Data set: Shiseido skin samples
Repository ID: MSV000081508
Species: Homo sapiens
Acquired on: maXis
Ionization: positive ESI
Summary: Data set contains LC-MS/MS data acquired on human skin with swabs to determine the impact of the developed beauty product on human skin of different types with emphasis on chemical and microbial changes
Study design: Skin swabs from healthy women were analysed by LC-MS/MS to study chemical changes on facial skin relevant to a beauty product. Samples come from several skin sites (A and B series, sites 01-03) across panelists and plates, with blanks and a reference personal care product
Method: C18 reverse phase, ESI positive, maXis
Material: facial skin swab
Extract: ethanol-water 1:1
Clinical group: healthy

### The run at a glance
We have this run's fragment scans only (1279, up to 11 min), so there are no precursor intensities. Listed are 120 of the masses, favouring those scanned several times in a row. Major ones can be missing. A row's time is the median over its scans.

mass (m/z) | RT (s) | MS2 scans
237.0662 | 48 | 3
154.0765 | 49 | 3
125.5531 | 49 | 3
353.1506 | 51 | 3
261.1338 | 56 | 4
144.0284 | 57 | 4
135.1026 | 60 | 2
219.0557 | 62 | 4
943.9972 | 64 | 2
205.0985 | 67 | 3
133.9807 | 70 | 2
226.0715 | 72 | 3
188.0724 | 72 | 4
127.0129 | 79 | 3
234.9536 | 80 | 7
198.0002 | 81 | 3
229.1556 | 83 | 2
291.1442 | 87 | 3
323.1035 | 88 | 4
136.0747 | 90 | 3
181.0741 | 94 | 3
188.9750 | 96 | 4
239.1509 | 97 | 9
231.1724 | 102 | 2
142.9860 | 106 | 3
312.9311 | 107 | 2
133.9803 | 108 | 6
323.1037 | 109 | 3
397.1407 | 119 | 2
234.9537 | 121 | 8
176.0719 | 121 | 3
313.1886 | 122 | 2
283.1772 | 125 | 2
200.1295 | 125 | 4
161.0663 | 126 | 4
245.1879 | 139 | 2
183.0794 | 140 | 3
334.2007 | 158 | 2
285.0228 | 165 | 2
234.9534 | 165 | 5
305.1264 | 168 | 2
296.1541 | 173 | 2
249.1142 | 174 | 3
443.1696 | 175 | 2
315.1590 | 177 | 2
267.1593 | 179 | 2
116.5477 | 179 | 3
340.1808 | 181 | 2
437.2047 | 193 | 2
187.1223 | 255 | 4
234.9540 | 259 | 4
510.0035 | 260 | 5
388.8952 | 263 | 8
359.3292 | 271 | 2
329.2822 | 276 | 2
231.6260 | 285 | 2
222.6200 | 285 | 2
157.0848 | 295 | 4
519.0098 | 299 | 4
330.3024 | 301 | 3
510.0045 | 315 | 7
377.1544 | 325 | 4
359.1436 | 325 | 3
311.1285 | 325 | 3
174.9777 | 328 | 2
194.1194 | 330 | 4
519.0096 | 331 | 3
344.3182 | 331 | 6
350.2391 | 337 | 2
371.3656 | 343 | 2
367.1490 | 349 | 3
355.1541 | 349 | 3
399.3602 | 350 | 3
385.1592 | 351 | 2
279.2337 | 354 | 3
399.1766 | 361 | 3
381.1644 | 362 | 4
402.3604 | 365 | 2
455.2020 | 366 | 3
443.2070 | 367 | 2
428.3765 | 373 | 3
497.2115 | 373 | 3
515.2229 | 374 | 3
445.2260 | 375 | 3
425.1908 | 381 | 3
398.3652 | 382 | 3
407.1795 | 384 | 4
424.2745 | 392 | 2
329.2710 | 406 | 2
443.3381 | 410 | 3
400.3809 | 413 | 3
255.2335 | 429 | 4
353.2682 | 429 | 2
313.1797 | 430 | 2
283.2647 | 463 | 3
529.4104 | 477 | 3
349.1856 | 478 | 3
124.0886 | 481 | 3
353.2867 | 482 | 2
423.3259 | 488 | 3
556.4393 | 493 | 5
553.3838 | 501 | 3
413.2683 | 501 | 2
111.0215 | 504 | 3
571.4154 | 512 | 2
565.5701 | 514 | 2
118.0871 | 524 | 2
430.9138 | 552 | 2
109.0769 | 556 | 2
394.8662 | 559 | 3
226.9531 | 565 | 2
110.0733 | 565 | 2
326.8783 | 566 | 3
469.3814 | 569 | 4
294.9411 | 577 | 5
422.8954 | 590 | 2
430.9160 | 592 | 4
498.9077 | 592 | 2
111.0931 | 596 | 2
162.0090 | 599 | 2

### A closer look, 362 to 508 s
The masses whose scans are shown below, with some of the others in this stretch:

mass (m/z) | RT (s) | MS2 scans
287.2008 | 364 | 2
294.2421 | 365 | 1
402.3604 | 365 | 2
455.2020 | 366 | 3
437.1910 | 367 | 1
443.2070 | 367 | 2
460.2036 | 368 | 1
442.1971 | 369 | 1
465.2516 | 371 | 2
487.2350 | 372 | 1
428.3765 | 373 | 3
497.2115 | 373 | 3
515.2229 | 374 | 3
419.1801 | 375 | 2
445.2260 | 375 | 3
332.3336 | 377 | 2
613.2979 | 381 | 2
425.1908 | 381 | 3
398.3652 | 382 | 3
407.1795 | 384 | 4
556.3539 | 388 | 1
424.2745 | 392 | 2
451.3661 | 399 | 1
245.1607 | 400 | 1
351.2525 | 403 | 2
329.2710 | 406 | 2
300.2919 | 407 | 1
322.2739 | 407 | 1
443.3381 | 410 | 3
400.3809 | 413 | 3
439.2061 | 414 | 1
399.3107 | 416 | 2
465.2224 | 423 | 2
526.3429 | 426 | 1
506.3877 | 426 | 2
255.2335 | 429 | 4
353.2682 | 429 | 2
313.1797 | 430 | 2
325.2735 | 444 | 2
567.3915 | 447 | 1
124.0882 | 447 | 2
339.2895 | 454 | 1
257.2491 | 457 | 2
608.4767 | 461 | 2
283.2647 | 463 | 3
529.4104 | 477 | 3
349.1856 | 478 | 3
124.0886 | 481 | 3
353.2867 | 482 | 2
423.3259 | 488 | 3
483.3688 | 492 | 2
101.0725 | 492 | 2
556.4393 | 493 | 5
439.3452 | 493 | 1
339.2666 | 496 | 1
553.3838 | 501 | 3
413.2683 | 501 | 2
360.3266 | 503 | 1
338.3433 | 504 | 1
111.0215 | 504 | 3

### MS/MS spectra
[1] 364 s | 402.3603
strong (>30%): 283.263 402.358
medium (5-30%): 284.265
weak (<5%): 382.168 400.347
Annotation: Tentatively 2-hexadecanoyloxyethyl-bis(2-hydroxyethyl)-methylazanium, CCCCCCCCCCCCCCCC(=O)OCC[N+](C)(CCO)CCO or a related isomer (C23H48NO4, [M]+). A better scan would help confirm this. Confidence 0.64.
Peak formulas, by exact mass: 283.263 = C18H35O2+ | 402.358 = C23H48NO4+ precursor

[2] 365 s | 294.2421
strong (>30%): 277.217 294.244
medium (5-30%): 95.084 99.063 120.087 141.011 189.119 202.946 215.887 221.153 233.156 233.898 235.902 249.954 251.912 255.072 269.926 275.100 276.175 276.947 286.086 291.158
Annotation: Tentative composition C18H32NO2+. Some main peaks are unassigned, so the spectrum may be mixed.

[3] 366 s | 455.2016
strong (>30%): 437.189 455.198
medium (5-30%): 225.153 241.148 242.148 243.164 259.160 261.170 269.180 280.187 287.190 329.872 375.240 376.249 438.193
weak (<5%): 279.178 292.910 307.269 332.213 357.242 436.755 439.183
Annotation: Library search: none. Tentative formulas, best first: C19H37O8P2+, score 0.32. Precursor loses H2O to 437.189.

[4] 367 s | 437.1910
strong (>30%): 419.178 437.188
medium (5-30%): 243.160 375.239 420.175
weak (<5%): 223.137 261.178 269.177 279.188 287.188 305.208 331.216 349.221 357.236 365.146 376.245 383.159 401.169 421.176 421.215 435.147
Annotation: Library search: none. No confident formula. Precursor loses H2O to 419.178, 2 H2O to 401.169, 3 H2O to 383.159.

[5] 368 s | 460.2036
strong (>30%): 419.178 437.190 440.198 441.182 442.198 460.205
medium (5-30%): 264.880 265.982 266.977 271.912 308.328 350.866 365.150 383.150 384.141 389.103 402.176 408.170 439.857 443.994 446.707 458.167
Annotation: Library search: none. No confident formula. Precursor loses HF to 440.198.

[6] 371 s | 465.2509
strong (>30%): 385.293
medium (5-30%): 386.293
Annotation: Tentatively CCCCCCCCCCCCOCCOCCOCCOCCOS(=O)(=O)O or a related isomer (C20H42O8S, [M+Na]+). A better scan would help confirm this. Confidence 0.57.
Peak formulas, by exact mass: 385.293 = C20H42NaO5+

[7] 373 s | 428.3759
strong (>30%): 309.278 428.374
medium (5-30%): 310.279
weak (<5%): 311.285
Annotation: Composition C25H50NO4+; not identified further. A better scan would help confirm this. Confidence 0.96.
Peak formulas, by exact mass: 309.278 = C20H37O2+ | 428.374 = C25H50NO4+ precursor

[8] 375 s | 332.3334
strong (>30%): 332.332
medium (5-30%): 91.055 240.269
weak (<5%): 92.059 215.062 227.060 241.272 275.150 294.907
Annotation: [M]+ of C23H42N: Benzyl-dimethyl-tetradecylammonium, CCCCCCCCCCCCCC[N+](C)(C)Cc1ccccc1, or an isomer much like it. Confidence 0.93. Class: Benzene and substituted derivatives. A better scan would help confirm this.
Chance of each structure: Benzyl-dimethyl-tetradecylammonium, CCCCCCCCCCCCCC[N+](C)(C)Cc1ccccc1 as [M]+ 0.39 | Piptamine(antibiotic), CCCCCCCCCCCCCCCN(C)Cc1ccccc1 as [M+H]+ 0.04 | something else 0.57
Peak formulas, by exact mass: 91.055 = C7H7+ | 240.269 = C16H34N+ | 332.332 = C23H42N+ precursor

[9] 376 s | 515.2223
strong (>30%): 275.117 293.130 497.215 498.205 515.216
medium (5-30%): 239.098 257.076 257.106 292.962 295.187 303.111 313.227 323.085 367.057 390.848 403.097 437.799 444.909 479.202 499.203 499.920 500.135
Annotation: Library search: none. Tentative formulas, best first: C27H35N2O6S+, score 0.16. Precursor loses H2O to 497.215, 2 H2O to 479.202.

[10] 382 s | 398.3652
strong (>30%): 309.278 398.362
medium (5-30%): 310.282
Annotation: Tentatively CCCCCCCCC=CCCCCCCCC(=O)OCC[N+](C)(C)CCO or a related isomer (C24H48NO3, [M]+). Confidence 0.58. Class: Fatty Acyls.
Peak formulas, by exact mass: 309.278 = C20H37O2+ | 398.362 = C24H48NO3+ precursor

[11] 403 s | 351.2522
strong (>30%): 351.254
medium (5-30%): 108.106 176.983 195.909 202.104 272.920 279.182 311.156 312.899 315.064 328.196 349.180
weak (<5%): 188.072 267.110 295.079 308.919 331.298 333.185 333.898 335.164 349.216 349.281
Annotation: Composition C19H36NaO4+; not identified further. This ion alone may not settle the call.

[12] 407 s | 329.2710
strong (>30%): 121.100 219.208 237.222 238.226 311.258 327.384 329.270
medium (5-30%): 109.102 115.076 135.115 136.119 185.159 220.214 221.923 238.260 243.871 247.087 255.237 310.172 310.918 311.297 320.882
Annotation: Likely the lipid MG 16:1 (C19H36O4, [M+H]+).

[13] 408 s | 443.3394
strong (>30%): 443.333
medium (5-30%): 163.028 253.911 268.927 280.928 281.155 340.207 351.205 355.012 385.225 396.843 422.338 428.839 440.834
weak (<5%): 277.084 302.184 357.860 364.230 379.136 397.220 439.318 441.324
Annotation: Tentative composition C23H48NaO6+. This ion alone may not settle the call.

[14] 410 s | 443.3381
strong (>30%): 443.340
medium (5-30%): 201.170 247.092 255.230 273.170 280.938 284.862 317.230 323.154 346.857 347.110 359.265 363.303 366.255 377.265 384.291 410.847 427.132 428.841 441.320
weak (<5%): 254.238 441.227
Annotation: Tentative composition C23H48NaO6+. This ion alone may not settle the call.

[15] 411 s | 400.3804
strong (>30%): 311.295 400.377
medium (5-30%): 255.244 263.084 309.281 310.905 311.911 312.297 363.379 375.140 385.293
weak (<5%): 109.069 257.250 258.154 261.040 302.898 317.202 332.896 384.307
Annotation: Tentative composition C24H50NO3+. Confidence 0.59.
Peak formulas, by exact mass: 257.250 = C16H33O2+ | 311.295 = C20H39O2+ | 400.377 = C24H50NO3+ precursor

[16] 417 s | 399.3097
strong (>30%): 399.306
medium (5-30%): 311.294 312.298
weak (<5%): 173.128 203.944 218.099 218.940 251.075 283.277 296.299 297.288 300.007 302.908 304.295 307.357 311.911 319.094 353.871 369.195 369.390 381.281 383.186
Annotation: Tentatively 2-[2-[2-(2-tridecoxyethoxy)ethoxy]ethoxy]ethanol, CCCCCCCCCCCCCOCCOCCOCCOCCO or a related isomer (C21H44O5, [M+Na]+). Confidence 0.51. Class: Organooxygen compounds. This ion alone may not settle the call.
Peak formulas, by exact mass: 311.294 = C20H39O2+ | 399.306 = C21H44NaO5+ precursor

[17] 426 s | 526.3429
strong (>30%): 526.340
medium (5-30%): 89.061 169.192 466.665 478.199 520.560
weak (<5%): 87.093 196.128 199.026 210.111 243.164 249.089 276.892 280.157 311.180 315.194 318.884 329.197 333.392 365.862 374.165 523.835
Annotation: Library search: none. No confident formula. Low-mass fragments fit 89.061 C4H9O2+, 87.093 C4H11N2+. Possible markers: 89.061 (polyethylene glycol unit).

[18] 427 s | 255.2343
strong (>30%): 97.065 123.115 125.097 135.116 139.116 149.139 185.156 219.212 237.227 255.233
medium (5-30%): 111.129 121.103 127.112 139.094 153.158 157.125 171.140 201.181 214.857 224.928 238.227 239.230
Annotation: Tentative composition C16H31O2+.

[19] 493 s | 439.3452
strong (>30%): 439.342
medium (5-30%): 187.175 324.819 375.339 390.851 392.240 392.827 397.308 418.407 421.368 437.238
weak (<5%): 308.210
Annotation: Tentative composition C24H48NaO5+. This ion alone may not settle the call.

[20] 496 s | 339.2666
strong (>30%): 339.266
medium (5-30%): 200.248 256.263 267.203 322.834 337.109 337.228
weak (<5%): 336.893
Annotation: Tentative composition C22H36NaO+. This ion alone may not settle the call.

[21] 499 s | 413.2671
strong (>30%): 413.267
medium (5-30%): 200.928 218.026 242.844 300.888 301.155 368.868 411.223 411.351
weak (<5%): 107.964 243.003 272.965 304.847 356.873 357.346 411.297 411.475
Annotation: Composition C24H38NaO4+; not identified further. A better scan would help confirm this.

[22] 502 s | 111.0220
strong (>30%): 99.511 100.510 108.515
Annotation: Tentative composition C2H8O3P+. A better scan would help confirm this.

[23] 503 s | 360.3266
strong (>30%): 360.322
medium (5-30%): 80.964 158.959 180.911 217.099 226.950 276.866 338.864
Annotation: Tentative composition C22H43NNaO+. This ion alone may not settle the call.

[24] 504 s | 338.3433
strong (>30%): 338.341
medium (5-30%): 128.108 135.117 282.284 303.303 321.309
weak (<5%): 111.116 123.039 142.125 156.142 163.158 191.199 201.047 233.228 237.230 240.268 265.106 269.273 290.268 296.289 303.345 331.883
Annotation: Tentative composition C22H44NO+.

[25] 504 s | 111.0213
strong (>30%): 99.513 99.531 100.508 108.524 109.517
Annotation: Tentative composition C2H8O3P+. A better scan would help confirm this. Some main peaks are unassigned, so the spectrum may be mixed.

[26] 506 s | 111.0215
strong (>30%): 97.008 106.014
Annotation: Tentative composition C2H8O3P+. A better scan would help confirm this.

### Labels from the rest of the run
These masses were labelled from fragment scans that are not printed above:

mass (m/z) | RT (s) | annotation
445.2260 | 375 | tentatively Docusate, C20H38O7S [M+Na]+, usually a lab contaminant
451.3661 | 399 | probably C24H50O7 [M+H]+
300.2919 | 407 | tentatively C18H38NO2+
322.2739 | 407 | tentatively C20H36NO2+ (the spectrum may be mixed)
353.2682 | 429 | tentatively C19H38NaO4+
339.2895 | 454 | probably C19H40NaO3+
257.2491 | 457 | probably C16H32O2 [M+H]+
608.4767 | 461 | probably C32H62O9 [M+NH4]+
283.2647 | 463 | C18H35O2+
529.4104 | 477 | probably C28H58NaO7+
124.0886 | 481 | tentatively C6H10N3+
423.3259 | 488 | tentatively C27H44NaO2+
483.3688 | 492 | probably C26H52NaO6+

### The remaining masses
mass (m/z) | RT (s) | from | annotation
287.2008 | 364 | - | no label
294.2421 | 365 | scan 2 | tentatively C18H32NO2+ (the spectrum may be mixed)
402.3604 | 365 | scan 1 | tentatively 2-hexadecanoyloxyethyl-bis(2-hydroxyethyl)-methylazanium or an isomer, C23H48NO4 [M]+, usually a lab contaminant
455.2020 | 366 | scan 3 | no label
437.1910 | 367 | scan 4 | no label
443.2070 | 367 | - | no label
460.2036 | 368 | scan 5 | no label
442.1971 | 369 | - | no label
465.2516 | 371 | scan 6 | tentatively CCCCCCCCCCCCOCCOCCOCCOCCOS(=O)(=O)O or an isomer, C20H42O8S [M+Na]+, usually a lab contaminant
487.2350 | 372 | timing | probably [M+2Na-H]+ of the molecule that gives 465.2516 (tentatively CCCCCCCCCCCCOCCOCCOCCOCCOS(=O)(=O)O or an isomer), usually a lab contaminant
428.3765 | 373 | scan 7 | probably C25H50NO4+
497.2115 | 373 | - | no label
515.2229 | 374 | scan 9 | no label
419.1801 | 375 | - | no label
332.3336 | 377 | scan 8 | likely Benzyl-dimethyl-tetradecylammonium or an isomer, C23H42N [M]+, usually a lab contaminant
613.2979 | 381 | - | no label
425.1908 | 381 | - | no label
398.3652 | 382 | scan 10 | tentatively CCCCCCCCC=CCCCCCCCC(=O)OCC[N+](C)(C)CCO or an isomer, C24H48NO3 [M]+, usually a lab contaminant
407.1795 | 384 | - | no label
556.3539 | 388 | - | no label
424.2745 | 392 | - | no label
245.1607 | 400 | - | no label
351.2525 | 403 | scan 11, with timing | probably [M+Na]+ of the molecule that gives 329.2710 (likely MG 16:1)
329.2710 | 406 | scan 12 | likely MG 16:1, C19H36O4 [M+H]+
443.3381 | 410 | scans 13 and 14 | tentatively C23H48NaO6+
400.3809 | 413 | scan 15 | tentatively C24H50NO3+
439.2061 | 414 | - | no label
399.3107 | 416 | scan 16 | tentatively 2-[2-[2-(2-tridecoxyethoxy)ethoxy]ethoxy]ethanol or an isomer, C21H44O5 [M+Na]+, usually a lab contaminant
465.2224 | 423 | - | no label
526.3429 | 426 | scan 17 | no label
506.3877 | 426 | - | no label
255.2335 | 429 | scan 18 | tentatively C16H31O2+
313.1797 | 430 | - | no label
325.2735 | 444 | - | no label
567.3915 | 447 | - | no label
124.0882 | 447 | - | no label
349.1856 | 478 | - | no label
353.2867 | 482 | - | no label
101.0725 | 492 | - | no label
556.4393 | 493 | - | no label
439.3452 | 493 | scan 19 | tentatively C24H48NaO5+
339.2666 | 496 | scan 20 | tentatively C22H36NaO+
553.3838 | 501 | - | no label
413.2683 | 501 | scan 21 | probably C24H38NaO4+
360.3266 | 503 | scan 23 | tentatively C22H43NNaO+
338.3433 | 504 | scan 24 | tentatively C22H44NO+
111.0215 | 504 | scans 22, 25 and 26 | tentatively C2H8O3P+

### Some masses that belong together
- At 371 s, 2 masses probably come from one molecule, tentatively CCCCCCCCCCCCOCCOCCOCCOCCOS(=O)(=O)O or an isomer (C20H42O8S), usually a lab contaminant: 465.2516 [M+Na]+ and 487.2350 [M+2Na-H]+.
- At 406 s, 2 masses probably come from one molecule, likely MG 16:1 (C19H36O4): 329.2710 [M+H]+ and 351.2525 [M+Na]+.